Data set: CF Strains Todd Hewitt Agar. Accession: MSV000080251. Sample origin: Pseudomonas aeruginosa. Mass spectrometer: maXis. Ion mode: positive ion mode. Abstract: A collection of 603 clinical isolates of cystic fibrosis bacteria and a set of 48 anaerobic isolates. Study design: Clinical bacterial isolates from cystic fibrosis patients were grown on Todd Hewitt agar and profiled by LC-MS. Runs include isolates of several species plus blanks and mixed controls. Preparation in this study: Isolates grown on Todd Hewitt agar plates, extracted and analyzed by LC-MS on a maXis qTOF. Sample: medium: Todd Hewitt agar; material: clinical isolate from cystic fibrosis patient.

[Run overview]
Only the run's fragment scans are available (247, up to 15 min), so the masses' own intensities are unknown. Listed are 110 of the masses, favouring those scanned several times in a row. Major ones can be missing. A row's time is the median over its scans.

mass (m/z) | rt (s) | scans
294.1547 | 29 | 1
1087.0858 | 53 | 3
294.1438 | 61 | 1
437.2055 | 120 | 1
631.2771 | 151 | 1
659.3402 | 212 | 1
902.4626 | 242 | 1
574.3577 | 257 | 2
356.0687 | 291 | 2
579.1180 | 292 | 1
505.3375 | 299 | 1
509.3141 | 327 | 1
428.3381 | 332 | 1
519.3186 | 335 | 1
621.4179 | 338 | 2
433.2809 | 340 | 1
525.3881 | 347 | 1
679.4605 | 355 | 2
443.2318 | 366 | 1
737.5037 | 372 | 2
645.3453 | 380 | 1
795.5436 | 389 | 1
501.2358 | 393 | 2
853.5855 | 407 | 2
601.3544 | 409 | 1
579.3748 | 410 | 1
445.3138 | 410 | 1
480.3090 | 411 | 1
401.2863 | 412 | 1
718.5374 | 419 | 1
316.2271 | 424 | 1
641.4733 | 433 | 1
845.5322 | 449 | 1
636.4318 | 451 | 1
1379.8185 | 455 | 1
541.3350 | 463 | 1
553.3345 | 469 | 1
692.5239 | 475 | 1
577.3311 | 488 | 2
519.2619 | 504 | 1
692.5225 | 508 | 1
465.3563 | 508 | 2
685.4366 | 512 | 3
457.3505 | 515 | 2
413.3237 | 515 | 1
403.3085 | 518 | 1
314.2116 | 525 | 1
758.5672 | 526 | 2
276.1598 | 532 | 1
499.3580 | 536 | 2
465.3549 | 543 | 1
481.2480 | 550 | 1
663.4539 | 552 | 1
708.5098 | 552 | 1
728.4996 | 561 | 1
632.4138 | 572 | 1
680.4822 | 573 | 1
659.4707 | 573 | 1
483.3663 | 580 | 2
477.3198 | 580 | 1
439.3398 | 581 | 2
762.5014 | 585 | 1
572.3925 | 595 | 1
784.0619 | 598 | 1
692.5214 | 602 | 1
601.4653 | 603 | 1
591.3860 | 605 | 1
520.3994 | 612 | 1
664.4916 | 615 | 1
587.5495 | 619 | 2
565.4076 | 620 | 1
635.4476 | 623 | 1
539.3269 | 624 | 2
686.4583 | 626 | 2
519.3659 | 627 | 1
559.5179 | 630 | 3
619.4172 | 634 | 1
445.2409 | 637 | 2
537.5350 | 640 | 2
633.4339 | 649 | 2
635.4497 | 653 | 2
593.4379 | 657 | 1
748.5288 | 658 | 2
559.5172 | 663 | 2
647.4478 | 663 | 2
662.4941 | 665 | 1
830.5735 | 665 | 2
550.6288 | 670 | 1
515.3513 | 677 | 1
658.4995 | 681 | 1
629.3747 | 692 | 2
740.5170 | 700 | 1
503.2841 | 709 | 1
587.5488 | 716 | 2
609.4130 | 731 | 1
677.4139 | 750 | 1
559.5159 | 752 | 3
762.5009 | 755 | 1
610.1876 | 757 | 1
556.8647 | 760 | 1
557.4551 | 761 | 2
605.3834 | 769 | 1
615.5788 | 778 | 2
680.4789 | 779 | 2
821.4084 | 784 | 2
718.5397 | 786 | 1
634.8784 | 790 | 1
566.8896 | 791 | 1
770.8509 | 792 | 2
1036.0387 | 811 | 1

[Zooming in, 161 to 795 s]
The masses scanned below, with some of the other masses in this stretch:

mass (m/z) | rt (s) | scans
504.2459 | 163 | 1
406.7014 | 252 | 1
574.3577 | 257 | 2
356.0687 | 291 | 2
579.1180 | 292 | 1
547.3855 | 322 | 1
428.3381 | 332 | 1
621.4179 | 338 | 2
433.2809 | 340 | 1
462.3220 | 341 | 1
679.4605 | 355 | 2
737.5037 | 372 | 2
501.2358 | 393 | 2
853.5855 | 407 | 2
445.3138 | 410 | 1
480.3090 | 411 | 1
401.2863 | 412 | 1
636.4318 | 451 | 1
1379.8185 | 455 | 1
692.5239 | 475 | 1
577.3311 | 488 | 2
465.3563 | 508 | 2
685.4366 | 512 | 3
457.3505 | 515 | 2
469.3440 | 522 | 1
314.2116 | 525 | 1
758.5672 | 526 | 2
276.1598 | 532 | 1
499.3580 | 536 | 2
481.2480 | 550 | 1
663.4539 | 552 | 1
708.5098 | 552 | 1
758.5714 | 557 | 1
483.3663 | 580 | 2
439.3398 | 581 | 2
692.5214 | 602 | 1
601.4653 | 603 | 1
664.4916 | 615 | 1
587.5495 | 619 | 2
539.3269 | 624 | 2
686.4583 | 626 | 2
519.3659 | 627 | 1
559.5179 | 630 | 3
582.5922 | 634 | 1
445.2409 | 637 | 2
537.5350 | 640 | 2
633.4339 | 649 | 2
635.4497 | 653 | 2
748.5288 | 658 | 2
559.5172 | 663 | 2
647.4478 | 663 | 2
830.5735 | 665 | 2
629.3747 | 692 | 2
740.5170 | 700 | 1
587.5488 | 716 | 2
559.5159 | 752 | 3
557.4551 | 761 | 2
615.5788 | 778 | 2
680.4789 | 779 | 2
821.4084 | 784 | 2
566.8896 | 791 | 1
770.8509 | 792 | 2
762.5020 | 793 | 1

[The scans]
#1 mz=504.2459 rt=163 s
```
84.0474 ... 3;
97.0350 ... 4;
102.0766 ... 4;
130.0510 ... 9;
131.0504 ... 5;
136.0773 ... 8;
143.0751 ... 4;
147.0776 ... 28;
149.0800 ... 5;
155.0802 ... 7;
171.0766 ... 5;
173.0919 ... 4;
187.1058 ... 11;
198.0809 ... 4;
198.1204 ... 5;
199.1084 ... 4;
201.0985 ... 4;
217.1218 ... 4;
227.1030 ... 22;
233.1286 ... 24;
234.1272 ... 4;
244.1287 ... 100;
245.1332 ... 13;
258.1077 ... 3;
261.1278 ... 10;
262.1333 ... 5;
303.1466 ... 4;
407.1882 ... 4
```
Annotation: Ion C24H34N5O7+, likely [M+H]+ of C24H33N5O7; structure open. Confidence 0.95. Class: Polypeptides.
Chance of each structure for C24H33N5O7 [M+H]+: NC(=O)CCC(NC(=O)C1CCCN1C(=O)C(Cc1ccc(O)cc1)NC(=O)C1CCCN1)C(=O)O (in silico) (0.21); not listed (0.79)
Peaks: 155.0802 = C7H11N2O2+; 171.0766 = C7H11N2O3+; 173.0919 = C7H13N2O3+; 199.1084 = C9H15N2O3+; 227.1030 = C10H15N2O4+; 233.1286 = C13H17N2O2+; 234.1272 = C17H16N+; 244.1287 = C10H18N3O4+; 261.1278 = C19H17O+

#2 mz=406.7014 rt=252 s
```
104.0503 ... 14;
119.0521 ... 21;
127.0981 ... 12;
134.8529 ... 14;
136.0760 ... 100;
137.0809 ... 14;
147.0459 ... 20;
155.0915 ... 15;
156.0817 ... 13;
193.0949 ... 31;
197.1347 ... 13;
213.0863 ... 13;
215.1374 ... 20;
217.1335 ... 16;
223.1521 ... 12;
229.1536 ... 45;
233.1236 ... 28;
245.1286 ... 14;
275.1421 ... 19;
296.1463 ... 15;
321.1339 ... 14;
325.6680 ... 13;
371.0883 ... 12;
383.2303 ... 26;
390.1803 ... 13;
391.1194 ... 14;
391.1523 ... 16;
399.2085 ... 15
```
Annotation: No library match. Formula: undetermined. Fragments with one fitting formula: 136.0760 C8H10NO+, 104.0503 C7H6N+. Possible markers: 136.0760 (tyrosine immonium).

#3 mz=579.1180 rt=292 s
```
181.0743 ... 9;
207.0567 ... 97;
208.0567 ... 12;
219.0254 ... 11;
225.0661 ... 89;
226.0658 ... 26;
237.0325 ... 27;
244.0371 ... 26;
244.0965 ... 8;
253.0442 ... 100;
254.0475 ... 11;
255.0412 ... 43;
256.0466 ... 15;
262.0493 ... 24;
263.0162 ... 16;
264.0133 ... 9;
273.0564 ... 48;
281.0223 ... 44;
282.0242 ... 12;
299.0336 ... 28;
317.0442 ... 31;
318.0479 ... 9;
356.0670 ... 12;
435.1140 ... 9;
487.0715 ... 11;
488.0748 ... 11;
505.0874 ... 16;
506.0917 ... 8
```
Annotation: Tentative composition C27H23N4O9S+. Confidence 0.75.
Peaks: 207.0567 = C10H11N2OS+; 208.0567 = C5H10N3O6+; 273.0564 = C15H13O3S+; 506.0917 = C26H20NO8S+ loss of CH3N3O

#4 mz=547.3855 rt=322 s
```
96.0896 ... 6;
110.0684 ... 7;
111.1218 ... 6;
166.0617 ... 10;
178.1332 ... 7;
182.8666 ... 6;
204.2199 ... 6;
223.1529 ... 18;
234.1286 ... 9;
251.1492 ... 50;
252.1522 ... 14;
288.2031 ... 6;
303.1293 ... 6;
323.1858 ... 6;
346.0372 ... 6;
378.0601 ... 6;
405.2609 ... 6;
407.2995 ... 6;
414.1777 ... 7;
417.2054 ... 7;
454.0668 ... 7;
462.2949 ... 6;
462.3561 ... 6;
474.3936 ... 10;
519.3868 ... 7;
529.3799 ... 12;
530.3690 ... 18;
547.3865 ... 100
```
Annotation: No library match. Formula: undetermined. Mass differences fit CO to 519.3868.

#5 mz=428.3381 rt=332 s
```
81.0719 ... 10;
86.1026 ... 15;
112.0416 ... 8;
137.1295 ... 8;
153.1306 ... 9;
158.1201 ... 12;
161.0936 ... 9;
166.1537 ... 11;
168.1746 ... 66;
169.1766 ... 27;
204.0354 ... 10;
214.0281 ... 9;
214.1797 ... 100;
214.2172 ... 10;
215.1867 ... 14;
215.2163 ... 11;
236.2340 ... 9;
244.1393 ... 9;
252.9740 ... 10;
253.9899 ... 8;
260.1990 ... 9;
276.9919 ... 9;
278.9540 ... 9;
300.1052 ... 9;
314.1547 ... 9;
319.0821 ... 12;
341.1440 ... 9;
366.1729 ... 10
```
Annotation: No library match. Tentative formulas, best first: C24H46NO5+ 0.24. Fragments with one fitting formula: 168.1746 C11H22N+.

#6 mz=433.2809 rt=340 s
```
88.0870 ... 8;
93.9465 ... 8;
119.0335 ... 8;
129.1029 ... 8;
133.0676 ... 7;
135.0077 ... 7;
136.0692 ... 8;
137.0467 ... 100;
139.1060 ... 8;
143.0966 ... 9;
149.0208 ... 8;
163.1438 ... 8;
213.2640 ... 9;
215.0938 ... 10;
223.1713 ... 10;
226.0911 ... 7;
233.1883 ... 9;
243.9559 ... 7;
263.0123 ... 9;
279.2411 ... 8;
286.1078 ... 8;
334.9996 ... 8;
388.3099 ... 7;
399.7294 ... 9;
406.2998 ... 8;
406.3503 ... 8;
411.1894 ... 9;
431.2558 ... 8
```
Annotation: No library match. Formula: undetermined. Fragments with one fitting formula: 129.1029 C6H13N2O+, 88.0870 C3H10N3+.

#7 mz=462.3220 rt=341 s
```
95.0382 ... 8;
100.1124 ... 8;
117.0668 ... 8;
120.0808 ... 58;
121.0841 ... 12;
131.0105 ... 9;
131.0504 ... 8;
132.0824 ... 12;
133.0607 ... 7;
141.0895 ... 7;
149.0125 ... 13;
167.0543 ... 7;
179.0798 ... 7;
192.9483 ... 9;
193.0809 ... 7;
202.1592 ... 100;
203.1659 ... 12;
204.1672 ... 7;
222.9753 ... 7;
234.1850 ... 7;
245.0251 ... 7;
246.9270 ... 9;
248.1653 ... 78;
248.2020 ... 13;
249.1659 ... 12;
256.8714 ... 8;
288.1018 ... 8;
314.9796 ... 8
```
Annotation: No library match. Formula: undetermined. Fragments with one fitting formula: 120.0808 C8H10N+, 100.1124 C6H14N+. Possible markers: 120.0808 (phenylalanine immonium).

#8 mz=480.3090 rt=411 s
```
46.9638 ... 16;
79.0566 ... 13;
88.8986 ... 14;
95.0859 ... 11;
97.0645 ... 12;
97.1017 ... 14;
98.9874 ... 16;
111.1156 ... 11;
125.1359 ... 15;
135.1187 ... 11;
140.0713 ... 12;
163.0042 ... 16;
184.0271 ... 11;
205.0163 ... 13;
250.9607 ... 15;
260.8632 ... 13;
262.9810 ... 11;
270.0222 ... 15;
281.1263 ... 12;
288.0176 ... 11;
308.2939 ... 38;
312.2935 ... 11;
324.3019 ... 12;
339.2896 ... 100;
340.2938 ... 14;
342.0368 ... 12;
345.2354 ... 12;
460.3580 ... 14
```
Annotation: lysophosphatidylethanolamine; LPE 18:1; C23H46NO7P; [M+H]+.
Peaks: 95.0859 = C7H11+; 97.0645 = C6H9O+; 97.1017 = C7H13+; 111.1156 = C8H15+; 140.0713 = C7H10NO2+; 308.2939 = C20H38NO+; 339.2896 = C21H39O3+

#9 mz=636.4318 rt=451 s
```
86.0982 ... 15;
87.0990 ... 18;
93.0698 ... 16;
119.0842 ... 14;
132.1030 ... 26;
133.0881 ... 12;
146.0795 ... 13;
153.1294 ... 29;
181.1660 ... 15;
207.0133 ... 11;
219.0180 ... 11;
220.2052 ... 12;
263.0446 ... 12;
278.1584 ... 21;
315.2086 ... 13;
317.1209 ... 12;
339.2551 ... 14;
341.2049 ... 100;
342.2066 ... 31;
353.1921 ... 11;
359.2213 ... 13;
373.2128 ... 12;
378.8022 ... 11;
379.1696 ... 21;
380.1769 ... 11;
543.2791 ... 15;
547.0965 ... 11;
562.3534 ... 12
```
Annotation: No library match. Formula: undetermined. Fragments with one fitting formula: 146.0795 C6H12NO3+, 93.0698 C7H9+.

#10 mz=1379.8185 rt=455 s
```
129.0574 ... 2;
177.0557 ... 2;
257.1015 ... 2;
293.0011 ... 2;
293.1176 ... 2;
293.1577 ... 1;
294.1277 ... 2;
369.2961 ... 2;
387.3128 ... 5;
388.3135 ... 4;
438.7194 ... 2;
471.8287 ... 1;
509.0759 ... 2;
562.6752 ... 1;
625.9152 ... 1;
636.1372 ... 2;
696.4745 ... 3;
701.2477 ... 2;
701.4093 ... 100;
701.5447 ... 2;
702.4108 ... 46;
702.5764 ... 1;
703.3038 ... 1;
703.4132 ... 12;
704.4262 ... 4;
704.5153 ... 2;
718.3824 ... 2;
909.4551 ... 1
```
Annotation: Ion formula C68H124NaO26+; adduct and structure open. Another ion of the same compound would help confirm this. Much of the strong signal is not assigned to this ion.

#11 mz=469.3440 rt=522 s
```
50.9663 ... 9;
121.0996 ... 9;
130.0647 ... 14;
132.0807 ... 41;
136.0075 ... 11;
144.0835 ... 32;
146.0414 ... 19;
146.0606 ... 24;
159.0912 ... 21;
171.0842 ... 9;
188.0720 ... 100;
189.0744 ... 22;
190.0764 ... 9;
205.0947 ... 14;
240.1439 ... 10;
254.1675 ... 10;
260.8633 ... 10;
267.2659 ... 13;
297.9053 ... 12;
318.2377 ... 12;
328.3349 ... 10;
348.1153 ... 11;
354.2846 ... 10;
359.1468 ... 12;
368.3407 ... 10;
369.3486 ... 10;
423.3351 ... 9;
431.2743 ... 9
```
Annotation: Ion formula C29H45N2O3+; adduct and structure open.

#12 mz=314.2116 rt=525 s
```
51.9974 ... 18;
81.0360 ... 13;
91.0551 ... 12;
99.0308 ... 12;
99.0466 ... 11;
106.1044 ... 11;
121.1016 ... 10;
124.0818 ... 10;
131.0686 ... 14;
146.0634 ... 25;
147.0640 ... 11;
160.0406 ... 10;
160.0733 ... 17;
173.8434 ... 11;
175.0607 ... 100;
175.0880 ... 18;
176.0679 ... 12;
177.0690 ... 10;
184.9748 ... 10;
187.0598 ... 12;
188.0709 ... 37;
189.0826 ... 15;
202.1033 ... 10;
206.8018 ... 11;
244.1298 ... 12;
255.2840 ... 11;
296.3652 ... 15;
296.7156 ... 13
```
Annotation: Ion C20H28NO2+, likely [M+H]+ of C20H27NO2; structure open. Much of the strong signal is not assigned to this ion.

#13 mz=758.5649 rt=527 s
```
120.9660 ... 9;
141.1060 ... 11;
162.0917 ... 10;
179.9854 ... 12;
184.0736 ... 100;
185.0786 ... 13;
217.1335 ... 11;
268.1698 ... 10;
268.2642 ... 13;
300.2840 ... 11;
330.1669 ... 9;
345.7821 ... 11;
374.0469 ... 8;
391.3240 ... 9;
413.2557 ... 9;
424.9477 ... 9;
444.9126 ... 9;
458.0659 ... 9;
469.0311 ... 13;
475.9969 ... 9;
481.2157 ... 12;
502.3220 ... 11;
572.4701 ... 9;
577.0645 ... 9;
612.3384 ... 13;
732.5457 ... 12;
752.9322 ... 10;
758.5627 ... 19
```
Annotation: [M+H]+ of PC 34:2, C42H80NO8P (rule-based lipid annotation). Sum composition; the individual chains are not resolved.
Peaks: 162.0917 = C10H12NO+; 268.1698 = C18H22NO+; 268.2642 = C17H34NO+; 732.5457 = C40H79NO8P+ loss of C2H2; 758.5627 = C42H81NO8P+ (precursor)

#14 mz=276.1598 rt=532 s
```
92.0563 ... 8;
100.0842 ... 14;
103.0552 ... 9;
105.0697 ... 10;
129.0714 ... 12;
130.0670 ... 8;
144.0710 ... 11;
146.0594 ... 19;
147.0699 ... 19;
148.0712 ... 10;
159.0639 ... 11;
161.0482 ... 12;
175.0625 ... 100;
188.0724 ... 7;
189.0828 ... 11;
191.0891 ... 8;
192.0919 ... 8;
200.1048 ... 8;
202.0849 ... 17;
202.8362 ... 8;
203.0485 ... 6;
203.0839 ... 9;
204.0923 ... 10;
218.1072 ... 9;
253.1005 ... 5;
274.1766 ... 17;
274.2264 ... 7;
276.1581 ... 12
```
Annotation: Ion C16H22NO3+, likely [M+H]+ of C16H21NO3; structure open. Confidence 0.94. Class: Quinolines and derivatives.
Chance of each structure for C16H21NO3 [M+H]+: 3-hydroxy-2-(7-hydroxyheptyl)-1H-quinolin-4-one, OCCCCCCCc1nc2ccccc2c(O)c1O (in silico) (0.11); not listed (0.89)
Peaks: 103.0552 = C8H7+; 105.0697 = C8H9+; 146.0594 = C9H8NO+; 200.1048 = C13H14NO+ loss of C3H8O2; 202.0849 = C12H12NO2+ loss of C4H10O; 276.1581 = C16H22NO3+ (precursor)

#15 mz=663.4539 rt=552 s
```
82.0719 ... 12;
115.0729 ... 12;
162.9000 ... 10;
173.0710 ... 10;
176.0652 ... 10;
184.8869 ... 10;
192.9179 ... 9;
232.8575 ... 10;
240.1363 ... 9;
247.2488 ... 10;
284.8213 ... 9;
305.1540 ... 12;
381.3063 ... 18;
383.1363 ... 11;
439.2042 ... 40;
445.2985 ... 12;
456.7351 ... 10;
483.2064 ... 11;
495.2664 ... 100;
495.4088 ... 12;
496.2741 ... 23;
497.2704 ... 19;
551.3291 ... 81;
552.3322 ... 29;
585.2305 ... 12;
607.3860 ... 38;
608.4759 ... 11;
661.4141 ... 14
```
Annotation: Ion formula C42H64O4P+; adduct and structure open. Confidence 1.00. Class: Organic phosphoric acids and derivatives.
Chance of each structure for C42H63O4P [M+H]+: Tris(2,4-di-tert-butylphenyl)phosphate, CC(C)(C)c1ccc(OP(=O)(Oc2ccc(C(C)(C)C)cc2C(C)(C)C)Oc2ccc(C(C)(C)C)cc2C(C)(C)C)c(C(C)(C)C)c1 (0.41); tris(2,6-ditert-butylphenyl) phosphate, CC(C)(C)c1cccc(C(C)(C)C)c1OP(=O)(Oc1c(C(C)(C)C)cccc1C(C)(C)C)Oc1c(C(C)(C)C)cccc1C(C)(C)C (0.05); tris(2,5-ditert-butylphenyl) phosphate, CC(C)(C)c1ccc(C(C)(C)C)c(OP(=O)(Oc2cc(C(C)(C)C)ccc2C(C)(C)C)Oc2cc(C(C)(C)C)ccc2C(C)(C)C)c1 (0.04); not listed (0.50)
Peaks: 383.1363 = C22H24O4P+; 439.2042 = C26H32O4P+; 495.2664 = C30H40O4P+; 551.3291 = C34H48O4P+; 607.3860 = C38H56O4P+ loss of C4H8

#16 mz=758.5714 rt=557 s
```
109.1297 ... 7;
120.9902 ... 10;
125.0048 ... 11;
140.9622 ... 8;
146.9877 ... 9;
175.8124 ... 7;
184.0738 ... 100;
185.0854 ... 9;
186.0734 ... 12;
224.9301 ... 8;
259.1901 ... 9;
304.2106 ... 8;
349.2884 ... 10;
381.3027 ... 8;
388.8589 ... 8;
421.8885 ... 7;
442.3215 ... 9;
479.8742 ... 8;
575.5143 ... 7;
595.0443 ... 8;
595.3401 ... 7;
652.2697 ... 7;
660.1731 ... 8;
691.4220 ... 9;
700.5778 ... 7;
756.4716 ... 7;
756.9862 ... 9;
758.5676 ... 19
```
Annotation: [M+H]+ of PC 34:2, C42H80NO8P (rule-based lipid annotation). Sum composition; the individual chains are not resolved.
Peaks: 259.1901 = C14H27O4+; 304.2106 = C15H30NO5+; 758.5676 = C42H81NO8P+ (precursor)

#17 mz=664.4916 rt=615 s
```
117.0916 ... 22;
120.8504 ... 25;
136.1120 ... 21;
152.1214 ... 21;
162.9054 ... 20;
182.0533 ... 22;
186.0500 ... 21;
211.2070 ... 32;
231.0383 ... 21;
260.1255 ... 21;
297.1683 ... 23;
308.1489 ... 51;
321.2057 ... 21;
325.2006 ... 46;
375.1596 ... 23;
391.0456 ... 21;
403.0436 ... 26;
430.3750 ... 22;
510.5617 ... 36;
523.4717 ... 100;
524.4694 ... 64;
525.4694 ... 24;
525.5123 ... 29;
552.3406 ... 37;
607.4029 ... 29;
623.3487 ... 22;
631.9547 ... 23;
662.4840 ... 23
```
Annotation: Lipid: PE 30:0 (C35H70NO8P, [M+H]+). Sum composition; the individual chains are not resolved.
Peaks: 117.0916 = C6H13O2+; 136.1120 = C9H14N+; 297.1683 = C16H25O5+; 308.1489 = C16H22NO5+; 321.2057 = C19H29O4+; 325.2006 = C18H29O5+; 523.4717 = C33H63O4+

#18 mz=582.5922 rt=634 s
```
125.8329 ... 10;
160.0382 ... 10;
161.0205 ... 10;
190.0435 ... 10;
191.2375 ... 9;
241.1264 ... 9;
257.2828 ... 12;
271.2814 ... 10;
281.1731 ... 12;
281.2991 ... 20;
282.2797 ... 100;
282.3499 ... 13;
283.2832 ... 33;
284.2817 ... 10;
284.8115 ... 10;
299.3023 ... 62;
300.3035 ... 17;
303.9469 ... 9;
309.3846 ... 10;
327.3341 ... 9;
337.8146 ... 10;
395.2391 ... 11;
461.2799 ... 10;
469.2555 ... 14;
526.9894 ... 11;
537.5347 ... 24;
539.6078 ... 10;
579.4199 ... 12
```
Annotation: Ion formula C36H76N3O2+; adduct and structure open. Another ion of the same compound would help confirm this. Confidence 0.93.
Peaks: 257.2828 = C17H37O+; 282.2797 = C18H36NO+; 299.3023 = C18H39N2O+; 327.3341 = C20H43N2O+; 537.5347 = C34H69N2O2+ loss of C2H7N

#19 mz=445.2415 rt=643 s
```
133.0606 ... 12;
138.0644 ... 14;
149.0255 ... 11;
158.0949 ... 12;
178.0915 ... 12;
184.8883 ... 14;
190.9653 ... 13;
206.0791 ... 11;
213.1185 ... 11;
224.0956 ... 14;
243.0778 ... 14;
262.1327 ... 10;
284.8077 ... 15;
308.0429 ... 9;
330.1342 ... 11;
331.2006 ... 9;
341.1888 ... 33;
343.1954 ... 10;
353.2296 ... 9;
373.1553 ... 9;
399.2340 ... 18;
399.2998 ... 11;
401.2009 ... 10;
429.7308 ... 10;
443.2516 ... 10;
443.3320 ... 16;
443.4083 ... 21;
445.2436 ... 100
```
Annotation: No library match. Formula: undetermined. Mass differences fit CH2O2 to 399.2340.

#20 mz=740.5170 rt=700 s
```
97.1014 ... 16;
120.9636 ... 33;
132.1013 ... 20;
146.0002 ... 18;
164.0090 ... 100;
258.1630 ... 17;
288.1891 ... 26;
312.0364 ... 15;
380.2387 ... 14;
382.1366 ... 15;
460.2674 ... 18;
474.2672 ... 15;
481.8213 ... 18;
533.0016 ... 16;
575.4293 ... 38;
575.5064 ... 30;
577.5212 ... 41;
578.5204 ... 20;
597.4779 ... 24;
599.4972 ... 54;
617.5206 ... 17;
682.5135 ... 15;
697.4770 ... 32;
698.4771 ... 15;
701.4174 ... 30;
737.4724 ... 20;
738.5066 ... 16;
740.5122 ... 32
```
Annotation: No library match. Formula: undetermined. Mass differences fit C2H8NO4P to 599.4972. Fragments with one fitting formula: 97.1014 C7H13+.

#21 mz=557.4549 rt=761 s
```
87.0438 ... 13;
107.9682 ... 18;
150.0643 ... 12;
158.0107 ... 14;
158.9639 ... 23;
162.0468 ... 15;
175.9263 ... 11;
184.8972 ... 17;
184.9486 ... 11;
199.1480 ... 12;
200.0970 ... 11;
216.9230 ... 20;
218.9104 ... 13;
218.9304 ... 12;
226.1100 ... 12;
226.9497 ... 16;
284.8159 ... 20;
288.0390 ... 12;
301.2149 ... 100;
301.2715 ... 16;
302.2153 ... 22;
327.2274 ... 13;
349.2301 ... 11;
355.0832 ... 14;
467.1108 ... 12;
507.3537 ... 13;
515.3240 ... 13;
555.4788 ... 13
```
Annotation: Tentative composition C36H61O4+. Much of the strong signal is not assigned to this ion.

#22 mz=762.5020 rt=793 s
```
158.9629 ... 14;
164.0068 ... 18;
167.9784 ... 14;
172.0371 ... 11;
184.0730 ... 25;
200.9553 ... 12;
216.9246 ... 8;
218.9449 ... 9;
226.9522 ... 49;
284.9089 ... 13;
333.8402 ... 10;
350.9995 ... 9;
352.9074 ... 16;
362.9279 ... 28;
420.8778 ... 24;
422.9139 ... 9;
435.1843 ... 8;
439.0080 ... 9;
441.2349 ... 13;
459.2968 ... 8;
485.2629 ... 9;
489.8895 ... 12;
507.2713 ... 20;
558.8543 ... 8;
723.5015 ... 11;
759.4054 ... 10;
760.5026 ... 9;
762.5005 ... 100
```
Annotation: The ion is best explained as C43H73NO8P+.
Peaks: 172.0371 = C3H11NO5P+; 184.0730 = C5H15NO4P+; 485.2629 = C25H42O7P+; 762.5005 = C43H73NO8P+ (precursor)

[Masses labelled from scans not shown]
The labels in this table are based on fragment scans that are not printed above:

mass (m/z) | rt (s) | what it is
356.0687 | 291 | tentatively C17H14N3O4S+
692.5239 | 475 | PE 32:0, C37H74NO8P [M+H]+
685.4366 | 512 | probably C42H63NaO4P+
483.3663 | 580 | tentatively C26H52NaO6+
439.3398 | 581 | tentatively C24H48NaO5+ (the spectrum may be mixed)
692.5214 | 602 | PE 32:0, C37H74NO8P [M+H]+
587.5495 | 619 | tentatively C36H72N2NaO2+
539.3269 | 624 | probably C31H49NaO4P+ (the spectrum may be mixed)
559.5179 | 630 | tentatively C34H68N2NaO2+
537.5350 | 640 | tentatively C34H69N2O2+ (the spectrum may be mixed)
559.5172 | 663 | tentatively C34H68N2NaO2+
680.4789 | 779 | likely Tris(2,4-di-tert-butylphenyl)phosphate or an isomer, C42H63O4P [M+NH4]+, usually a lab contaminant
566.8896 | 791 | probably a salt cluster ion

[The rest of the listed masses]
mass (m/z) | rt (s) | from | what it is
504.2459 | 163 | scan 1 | probably C24H33N5O7 [M+H]+
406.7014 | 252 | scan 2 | unlabelled
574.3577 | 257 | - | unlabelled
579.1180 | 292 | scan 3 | tentatively C27H23N4O9S+
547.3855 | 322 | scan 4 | unlabelled
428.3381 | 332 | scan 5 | unlabelled
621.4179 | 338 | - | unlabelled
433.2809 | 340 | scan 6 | unlabelled
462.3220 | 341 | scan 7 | unlabelled
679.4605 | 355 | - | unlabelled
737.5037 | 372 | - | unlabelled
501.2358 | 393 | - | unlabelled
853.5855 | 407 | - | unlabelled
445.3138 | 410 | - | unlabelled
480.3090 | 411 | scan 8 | LPE 18:1, C23H46NO7P [M+H]+
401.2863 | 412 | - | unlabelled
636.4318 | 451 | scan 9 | unlabelled
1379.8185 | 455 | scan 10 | probably C68H124NaO26+ (the spectrum may be mixed)
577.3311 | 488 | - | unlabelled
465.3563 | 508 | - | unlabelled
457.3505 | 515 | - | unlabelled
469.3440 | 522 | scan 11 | probably C29H45N2O3+
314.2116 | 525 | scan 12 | probably C20H27NO2 [M+H]+ (the spectrum may be mixed)
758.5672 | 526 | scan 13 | PC 34:2, C42H80NO8P [M+H]+
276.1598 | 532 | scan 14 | probably C16H21NO3 [M+H]+
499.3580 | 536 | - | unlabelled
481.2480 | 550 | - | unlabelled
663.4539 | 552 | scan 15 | C42H64O4P+
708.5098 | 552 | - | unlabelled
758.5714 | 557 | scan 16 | PC 34:2, C42H80NO8P [M+H]+
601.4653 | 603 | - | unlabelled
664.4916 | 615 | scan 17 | PE 30:0, C35H70NO8P [M+H]+
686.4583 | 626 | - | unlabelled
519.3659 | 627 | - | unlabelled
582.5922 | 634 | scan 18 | probably C36H76N3O2+
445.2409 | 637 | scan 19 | unlabelled
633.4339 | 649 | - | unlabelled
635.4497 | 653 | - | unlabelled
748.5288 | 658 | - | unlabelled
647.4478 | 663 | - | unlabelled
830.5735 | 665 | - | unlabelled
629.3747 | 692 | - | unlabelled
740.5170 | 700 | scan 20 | unlabelled
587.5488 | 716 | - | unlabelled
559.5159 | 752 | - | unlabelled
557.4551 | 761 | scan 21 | tentatively C36H61O4+ (the spectrum may be mixed)
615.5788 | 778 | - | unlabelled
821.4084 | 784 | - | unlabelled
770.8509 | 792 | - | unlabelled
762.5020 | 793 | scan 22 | C43H73NO8P+